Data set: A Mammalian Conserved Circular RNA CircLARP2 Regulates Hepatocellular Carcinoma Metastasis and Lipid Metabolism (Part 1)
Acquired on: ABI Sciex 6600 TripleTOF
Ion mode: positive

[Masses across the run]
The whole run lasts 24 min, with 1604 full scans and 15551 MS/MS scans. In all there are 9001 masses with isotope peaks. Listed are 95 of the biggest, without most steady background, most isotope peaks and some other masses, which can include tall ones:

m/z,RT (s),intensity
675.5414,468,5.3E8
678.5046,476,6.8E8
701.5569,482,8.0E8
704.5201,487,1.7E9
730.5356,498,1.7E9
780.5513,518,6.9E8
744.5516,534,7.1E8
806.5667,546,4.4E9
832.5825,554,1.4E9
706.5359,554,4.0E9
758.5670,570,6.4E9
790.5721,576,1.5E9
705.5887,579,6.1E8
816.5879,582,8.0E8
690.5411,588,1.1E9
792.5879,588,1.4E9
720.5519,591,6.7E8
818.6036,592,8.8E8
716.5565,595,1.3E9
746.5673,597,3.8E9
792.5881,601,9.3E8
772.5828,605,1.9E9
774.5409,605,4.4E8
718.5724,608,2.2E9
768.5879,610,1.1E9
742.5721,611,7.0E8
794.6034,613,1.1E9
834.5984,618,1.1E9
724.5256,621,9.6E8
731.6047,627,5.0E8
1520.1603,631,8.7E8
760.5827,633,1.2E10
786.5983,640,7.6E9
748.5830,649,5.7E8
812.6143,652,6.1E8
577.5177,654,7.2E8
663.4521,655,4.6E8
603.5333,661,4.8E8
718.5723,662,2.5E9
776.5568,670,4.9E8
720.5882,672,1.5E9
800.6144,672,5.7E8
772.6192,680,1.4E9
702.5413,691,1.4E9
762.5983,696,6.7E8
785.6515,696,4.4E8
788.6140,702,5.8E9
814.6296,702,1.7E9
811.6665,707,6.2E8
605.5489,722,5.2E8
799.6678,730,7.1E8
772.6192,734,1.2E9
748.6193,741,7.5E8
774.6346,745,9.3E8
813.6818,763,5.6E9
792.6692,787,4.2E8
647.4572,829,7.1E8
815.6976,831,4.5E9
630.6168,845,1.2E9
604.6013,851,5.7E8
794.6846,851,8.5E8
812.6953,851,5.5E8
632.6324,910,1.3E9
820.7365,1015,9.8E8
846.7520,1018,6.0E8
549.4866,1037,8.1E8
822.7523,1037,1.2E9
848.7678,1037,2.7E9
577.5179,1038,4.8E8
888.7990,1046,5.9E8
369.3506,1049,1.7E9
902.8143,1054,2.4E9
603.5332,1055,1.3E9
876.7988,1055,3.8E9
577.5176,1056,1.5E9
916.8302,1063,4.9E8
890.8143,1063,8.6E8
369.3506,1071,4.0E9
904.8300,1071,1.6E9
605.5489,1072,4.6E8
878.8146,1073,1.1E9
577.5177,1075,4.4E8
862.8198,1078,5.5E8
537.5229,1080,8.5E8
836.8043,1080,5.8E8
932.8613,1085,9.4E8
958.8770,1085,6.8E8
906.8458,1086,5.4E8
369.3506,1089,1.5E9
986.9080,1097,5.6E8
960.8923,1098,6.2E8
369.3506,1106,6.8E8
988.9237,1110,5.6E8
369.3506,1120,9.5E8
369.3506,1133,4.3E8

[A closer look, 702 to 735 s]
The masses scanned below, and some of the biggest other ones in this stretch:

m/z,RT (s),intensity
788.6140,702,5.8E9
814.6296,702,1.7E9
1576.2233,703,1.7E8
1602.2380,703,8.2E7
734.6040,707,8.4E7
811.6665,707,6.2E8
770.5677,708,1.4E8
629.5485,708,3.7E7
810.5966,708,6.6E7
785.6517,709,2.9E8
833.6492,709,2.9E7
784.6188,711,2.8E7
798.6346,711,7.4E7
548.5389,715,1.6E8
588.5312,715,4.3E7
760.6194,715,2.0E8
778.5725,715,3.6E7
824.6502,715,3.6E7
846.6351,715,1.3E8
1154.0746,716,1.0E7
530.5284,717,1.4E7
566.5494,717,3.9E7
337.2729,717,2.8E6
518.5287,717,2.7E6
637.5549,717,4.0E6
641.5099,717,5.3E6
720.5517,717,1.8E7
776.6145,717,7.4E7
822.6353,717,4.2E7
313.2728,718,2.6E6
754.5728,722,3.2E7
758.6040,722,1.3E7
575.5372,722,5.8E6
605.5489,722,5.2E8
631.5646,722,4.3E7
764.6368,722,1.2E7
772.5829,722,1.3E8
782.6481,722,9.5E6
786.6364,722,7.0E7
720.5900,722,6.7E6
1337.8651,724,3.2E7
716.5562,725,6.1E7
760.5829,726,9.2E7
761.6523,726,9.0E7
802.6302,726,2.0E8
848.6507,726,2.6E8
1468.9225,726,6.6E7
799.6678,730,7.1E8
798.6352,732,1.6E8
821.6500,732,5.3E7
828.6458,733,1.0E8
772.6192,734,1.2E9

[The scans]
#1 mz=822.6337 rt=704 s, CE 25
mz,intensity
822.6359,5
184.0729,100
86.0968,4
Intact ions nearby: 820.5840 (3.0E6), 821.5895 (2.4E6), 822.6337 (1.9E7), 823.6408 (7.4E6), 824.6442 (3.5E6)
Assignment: Lipid PC O-40:5 (C48H88NO7P, [M+H]+); chains and positions are not fixed.
Peaks: 184.0729: C5H15NO4P+; 822.6359: C48H89NO7P+ precursor

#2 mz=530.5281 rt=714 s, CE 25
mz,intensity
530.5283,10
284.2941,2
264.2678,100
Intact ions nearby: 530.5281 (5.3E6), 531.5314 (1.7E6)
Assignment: The ion is C36H68NO+.
Peaks: 264.2678: C18H34N+; 530.5283: C36H68NO+ precursor

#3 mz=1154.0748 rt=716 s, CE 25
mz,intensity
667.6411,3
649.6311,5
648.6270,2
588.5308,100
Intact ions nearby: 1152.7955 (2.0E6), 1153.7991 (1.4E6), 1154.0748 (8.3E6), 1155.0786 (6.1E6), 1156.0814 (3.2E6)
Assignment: The ion is C72H142N2NaO6+. This ion alone may not settle the call. Much of the strong signal is not assigned to this ion.

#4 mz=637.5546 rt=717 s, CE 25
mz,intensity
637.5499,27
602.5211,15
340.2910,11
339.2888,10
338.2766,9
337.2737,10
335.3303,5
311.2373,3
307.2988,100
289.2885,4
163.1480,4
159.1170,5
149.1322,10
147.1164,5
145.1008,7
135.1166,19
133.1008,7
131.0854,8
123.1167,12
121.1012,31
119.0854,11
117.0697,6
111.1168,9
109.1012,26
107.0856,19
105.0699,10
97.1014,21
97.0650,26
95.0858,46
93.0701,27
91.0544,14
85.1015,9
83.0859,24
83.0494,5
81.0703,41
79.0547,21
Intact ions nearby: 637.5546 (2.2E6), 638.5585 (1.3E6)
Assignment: Tentative composition C43H73O3+.
Peaks: 79.0547: C6H7+; 81.0703: C6H9+; 83.0494: C5H7O+; 83.0859: C6H11+; 85.1015: C6H13+; 91.0544: C7H7+; 93.0701: C7H9+; 95.0858: C7H11+; 97.0650: C6H9O+; 97.1014: C7H13+; 105.0699: C8H9+; 107.0856: C8H11+; 109.1012: C8H13+; 111.1168: C8H15+; 117.0697: C9H9+; 119.0854: C9H11+; 121.1012: C9H13+; 123.1167: C9H15+; 131.0854: C10H11+; 133.1008: C10H13+; 135.1166: C10H15+; 145.1008: C11H13+; 147.1164: C11H15+; 149.1322: C11H17+; 159.1170: C12H15+; 307.2988: C21H39O+; 335.3303: C23H43O+; 337.2737: C21H37O3+; 339.2888: C21H39O3+; 637.5499: C43H73O3+ precursor

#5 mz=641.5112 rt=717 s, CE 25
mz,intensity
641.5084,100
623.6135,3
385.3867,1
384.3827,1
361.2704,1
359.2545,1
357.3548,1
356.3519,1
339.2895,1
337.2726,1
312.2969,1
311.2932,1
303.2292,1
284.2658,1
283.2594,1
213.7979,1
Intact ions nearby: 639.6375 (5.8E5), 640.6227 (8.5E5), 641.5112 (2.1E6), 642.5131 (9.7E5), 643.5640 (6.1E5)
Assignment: Tentative composition C39H70NaO5+. This ion alone may not settle the call.

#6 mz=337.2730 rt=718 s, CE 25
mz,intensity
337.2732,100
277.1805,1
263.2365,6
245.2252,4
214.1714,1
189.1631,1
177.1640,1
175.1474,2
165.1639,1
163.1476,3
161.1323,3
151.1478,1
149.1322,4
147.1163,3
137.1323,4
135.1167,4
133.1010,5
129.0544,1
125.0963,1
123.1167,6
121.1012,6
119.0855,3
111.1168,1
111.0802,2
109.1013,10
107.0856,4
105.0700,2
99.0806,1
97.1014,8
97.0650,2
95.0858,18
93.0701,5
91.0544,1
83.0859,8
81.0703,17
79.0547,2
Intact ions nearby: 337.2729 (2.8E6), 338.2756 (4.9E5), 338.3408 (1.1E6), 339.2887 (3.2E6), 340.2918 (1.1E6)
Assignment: Appears at about the same time as scan 4, whose fragments include this mass, so it may be a piece formed before the scan. Without that clue: The ion is C21H37O3+. Possibly formed in the source.
Peaks: 79.0547: C6H7+; 81.0703: C6H9+; 83.0859: C6H11+; 91.0544: C7H7+; 93.0701: C7H9+; 95.0858: C7H11+; 97.0650: C6H9O+; 97.1014: C7H13+; 99.0806: C6H11O+; 105.0700: C8H9+; 107.0856: C8H11+; 109.1013: C8H13+; 111.0802: C7H11O+; 111.1168: C8H15+; 119.0855: C9H11+; 121.1012: C9H13+; 123.1167: C9H15+; 125.0963: C8H13O+; 129.0544: C6H9O3+; 133.1010: C10H13+; 135.1167: C10H15+; 137.1323: C10H17+; 147.1163: C11H15+; 149.1322: C11H17+; 151.1478: C11H19+; 161.1323: C12H17+; 163.1476: C12H19+; 165.1639: C12H21+; 175.1474: C13H19+; 177.1640: C13H21+; 189.1631: C14H21+; 263.2365: C18H31O+ loss of C3H6O2; 337.2732: C21H37O3+ precursor

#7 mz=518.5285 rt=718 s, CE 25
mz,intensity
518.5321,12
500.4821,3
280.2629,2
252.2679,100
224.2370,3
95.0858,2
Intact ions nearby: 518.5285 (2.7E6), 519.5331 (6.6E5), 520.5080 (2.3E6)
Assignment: Tentative composition C35H68NO+.
Possible structures for C35H69NO2 [M+H-H2O]+ (probability): CCCCCCCCCCCCC=CC(O)C(C)NC(=O)CCCCCCCCCCCCCCCCC (in silico), p=0.12; other, p=0.88
Peaks: 252.2679: C17H34N+; 518.5321: C35H68NO+ precursor

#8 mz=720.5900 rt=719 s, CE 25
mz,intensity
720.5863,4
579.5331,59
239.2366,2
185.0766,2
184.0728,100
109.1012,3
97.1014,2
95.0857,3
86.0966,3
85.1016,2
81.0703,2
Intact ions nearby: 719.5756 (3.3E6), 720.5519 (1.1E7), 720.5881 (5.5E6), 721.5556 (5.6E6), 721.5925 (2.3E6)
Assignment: Ion C40H83NO7P+, likely [M+H]+ of C40H82NO7P; structure open. The spectrum may be mixed.
Peaks: 184.0728: C5H15NO4P+; 720.5863: C40H83NO7P+ precursor

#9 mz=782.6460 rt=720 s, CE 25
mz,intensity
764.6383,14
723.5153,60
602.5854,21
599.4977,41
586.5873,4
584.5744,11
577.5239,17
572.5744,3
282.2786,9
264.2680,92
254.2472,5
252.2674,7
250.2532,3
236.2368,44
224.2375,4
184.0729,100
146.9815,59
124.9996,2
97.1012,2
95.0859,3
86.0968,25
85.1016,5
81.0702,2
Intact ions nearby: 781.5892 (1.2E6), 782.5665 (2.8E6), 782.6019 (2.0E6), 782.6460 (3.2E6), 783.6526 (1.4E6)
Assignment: Small ions: 86.0968 C5H12N+. No confident formula. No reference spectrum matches. The spectrum may be mixed.

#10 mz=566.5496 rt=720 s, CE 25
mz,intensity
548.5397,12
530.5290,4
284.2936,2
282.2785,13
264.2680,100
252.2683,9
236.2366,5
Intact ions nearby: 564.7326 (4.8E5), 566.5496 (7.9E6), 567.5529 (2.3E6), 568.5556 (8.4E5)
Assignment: The fragments point to ceramide: Cer 18:1;O2/18:0, C36H71NO3, [M+H]+.
Peaks: 236.2366: C16H30N+; 252.2683: C17H34N+; 264.2680: C18H34N+; 282.2785: C18H36NO+; 548.5397: C36H70NO2+ loss of H2O

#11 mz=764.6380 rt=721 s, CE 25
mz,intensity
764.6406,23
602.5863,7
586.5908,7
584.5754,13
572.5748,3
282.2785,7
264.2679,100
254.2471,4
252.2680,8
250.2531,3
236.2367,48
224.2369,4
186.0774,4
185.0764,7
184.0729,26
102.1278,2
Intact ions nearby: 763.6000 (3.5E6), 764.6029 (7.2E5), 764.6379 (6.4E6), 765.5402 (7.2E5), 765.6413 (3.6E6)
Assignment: Likely the lipid HexCer 40:2;O2 (C46H87NO8, [M+H-H2O]+).
Peaks: 224.2369: C15H30N+; 236.2367: C16H30N+; 252.2680: C17H34N+; 264.2679: C18H34N+; 282.2785: C18H36NO+; 584.5754: C40H74NO+; 586.5908: C40H76NO+; 602.5863: C40H76NO2+; 764.6406: C46H86NO7+ precursor

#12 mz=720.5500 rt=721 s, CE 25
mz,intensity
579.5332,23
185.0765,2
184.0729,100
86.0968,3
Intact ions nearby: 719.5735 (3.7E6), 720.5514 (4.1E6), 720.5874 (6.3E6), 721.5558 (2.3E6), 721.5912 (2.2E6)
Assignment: The ion is C39H79NO8P+.
Peaks: 184.0729: C5H15NO4P+; 579.5332: C37H71O4+

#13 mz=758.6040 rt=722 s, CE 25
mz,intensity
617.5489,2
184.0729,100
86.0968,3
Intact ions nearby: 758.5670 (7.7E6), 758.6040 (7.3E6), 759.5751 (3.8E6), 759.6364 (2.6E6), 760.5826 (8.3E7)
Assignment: Ion C43H85NO7P+, likely [M+H]+ of C43H84NO7P; structure open. Class: Glycerophospholipids.
Peaks: 184.0729: C5H15NO4P+

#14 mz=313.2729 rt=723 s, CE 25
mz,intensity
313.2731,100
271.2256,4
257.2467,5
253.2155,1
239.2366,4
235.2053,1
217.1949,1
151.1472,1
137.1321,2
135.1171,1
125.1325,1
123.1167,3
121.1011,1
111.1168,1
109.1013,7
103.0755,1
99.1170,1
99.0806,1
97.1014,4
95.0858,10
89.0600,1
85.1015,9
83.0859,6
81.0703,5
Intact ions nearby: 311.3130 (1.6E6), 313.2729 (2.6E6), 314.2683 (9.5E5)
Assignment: The ion is C19H37O3+. Possibly formed in the source.
Peaks: 81.0703: C6H9+; 83.0859: C6H11+; 85.1015: C6H13+; 95.0858: C7H11+; 97.1014: C7H13+; 99.0806: C6H11O+; 99.1170: C7H15+; 103.0755: C5H11O2+; 109.1013: C8H13+; 111.1168: C8H15+; 121.1011: C9H13+; 123.1167: C9H15+; 125.1325: C9H17+; 135.1171: C10H15+; 137.1321: C10H17+; 217.1949: C16H25+; 235.2053: C16H27O+; 239.2366: C16H31O+ loss of C3H6O2; 253.2155: C16H29O2+ loss of C3H8O; 257.2467: C16H33O2+ loss of C3H4O; 313.2731: C19H37O3+ precursor

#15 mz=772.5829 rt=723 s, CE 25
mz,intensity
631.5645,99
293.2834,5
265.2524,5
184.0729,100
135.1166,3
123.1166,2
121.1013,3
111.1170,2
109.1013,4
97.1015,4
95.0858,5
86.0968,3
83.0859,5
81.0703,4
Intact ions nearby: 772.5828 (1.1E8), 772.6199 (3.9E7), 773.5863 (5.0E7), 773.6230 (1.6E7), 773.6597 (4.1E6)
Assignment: The ion is C43H83NO8P+. Class: Glycerophospholipids.
Peaks: 81.0703: C6H9+; 83.0859: C6H11+; 95.0858: C7H11+; 184.0729: C5H15NO4P+; 265.2524: C18H33O+; 293.2834: C20H37O+; 631.5645: C41H75O4+

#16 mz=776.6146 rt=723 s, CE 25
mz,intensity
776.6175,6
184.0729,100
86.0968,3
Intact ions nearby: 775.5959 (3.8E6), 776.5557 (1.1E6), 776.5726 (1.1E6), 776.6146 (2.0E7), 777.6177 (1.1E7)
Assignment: Lipid PC 35:0 (C43H86NO8P, [M+H]+); chains and positions are not fixed.
Peaks: 184.0729: C5H15NO4P+; 776.6175: C43H87NO8P+ precursor

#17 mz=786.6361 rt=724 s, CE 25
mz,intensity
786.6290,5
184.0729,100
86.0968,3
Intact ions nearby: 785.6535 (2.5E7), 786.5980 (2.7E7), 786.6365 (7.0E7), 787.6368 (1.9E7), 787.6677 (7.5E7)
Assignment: Tentative composition C45H89NO7P+.
Peaks: 184.0729: C5H15NO4P+; 786.6290: C45H89NO7P+ precursor

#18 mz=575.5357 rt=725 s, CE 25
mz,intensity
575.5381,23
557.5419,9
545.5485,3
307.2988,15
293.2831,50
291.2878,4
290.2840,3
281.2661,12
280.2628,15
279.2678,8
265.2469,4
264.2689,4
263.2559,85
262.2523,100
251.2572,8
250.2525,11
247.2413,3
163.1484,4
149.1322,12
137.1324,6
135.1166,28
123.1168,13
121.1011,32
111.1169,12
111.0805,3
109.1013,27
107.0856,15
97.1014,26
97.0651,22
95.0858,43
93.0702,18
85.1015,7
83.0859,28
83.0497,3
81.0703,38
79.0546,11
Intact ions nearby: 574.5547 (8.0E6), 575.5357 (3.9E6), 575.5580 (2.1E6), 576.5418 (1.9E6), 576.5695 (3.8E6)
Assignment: Small ions: 149.1322 C11H17+, 137.1324 C10H17+, 135.1166 C10H15+, 123.1168 C9H15+, 121.1011 C9H13+, 111.1169 C8H15+, 109.1013 C8H13+, 107.0856 C8H11+, 97.1014 C7H13+, 97.0651 C6H9O+, 95.0858 C7H11+, 93.0702 C7H9+, 85.1015 C6H13+, 83.0859 C6H11+, 81.0703 C6H9+, 79.0546 C6H7+. No confident formula. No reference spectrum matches.

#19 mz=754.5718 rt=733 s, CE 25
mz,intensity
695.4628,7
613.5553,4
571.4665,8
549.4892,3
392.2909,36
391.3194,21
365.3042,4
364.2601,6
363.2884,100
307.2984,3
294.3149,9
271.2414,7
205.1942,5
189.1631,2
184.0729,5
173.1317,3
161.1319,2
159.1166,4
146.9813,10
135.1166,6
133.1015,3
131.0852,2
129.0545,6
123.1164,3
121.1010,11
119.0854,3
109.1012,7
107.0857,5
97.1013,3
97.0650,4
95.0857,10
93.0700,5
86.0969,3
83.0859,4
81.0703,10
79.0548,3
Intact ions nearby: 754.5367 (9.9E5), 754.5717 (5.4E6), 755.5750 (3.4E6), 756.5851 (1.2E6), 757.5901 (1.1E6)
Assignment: The ion is C43H81NO7P+.

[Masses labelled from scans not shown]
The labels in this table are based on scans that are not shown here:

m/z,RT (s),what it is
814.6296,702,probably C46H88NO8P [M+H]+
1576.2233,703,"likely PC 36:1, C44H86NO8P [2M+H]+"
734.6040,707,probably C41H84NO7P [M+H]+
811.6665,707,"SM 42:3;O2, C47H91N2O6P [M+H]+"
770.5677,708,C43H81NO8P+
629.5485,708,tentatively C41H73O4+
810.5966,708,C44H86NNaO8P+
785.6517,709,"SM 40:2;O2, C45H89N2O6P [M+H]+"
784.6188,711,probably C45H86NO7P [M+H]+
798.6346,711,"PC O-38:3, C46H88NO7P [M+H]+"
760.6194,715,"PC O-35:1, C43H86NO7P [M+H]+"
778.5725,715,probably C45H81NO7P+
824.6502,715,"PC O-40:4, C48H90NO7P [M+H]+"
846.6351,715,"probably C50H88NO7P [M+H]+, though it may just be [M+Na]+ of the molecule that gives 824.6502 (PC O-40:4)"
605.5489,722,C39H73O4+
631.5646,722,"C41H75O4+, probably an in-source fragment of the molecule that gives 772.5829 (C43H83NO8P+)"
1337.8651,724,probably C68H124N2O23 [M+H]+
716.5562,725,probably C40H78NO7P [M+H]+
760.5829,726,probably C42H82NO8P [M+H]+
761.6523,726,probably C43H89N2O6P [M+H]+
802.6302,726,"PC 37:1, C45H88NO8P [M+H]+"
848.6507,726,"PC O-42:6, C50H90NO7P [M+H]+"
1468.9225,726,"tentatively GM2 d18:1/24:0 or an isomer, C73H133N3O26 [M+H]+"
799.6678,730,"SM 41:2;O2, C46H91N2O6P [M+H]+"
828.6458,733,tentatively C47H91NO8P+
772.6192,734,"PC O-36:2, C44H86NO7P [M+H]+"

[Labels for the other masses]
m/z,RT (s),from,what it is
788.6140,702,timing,probably [M+H]+ of the molecule that gives 1576.2233 (likely PC 36:1)
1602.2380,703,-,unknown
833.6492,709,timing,probably [M+Na]+ of the molecule that gives 811.6665 (SM 42:3;O2)
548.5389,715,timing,probably [M+H-H2O]+ of the molecule that gives 566.5494 (Cer 18:1;O2/18:0)
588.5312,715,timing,probably [M+Na]+ of the molecule that gives 566.5494 (Cer 18:1;O2/18:0)
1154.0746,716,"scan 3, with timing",probably [2M+Na]+ of the molecule that gives 566.5494 (Cer 18:1;O2/18:0)
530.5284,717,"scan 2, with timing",probably [M+H-2H2O]+ of the molecule that gives 566.5494 (Cer 18:1;O2/18:0)
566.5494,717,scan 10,"Cer 18:1;O2/18:0, C36H71NO3 [M+H]+"
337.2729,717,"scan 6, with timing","C21H37O3+, probably an in-source fragment of the molecule that gives 641.5099 (tentatively C39H70NaO5+)"
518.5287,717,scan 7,tentatively C35H68NO+
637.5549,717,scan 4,tentatively C43H73O3+
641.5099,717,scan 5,tentatively C39H70NaO5+
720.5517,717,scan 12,C39H79NO8P+
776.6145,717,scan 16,"PC 35:0, C43H86NO8P [M+H]+"
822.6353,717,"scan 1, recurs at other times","PC O-40:5, C48H88NO7P [M+H]+ (perhaps background, or a peak's tail)"
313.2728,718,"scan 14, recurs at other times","C19H37O3+ (perhaps background, or a peak's tail)"
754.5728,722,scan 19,probably C43H81NO7P+
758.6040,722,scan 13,probably C43H84NO7P [M+H]+
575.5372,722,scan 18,unknown
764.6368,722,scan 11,"likely HexCer 40:2;O2, C46H87NO8 [M+H-H2O]+"
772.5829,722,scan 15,C43H83NO8P+
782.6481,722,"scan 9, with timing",probably [M+H]+ of the molecule that gives 764.6368 (likely HexCer 40:2;O2)
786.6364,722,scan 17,tentatively C45H89NO7P+
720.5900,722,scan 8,probably C40H82NO7P [M+H]+ (the spectrum may be mixed)
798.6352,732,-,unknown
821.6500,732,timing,probably [M+Na]+ of the molecule that gives 799.6678 (SM 41:2;O2)

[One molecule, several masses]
- At 703 s, 2 masses probably come from one molecule, likely PC 36:1 (C44H86NO8P): 1576.2233 [2M+H]+ and 788.6140 [M+H]+.
- At 707 s, 2 masses probably come from one molecule, SM 42:3;O2 (C47H91N2O6P): 811.6665 [M+H]+ and 833.6492 [M+Na]+.
- At 717 s, 5 masses probably come from one molecule, Cer 18:1;O2/18:0 (C36H71NO3): 566.5494 [M+H]+, 588.5312 [M+Na]+, 548.5389 [M+H-H2O]+, 530.5284 [M+H-2H2O]+ and 1154.0746 [2M+Na]+.
- At 722 s, 2 masses probably come from one molecule, likely HexCer 40:2;O2 (C46H87NO8): 764.6368 [M+H-H2O]+ and 782.6481 [M+H]+.
- At 730 s, 2 masses probably come from one molecule, SM 41:2;O2 (C46H91N2O6P): 799.6678 [M+H]+ and 821.6500 [M+Na]+.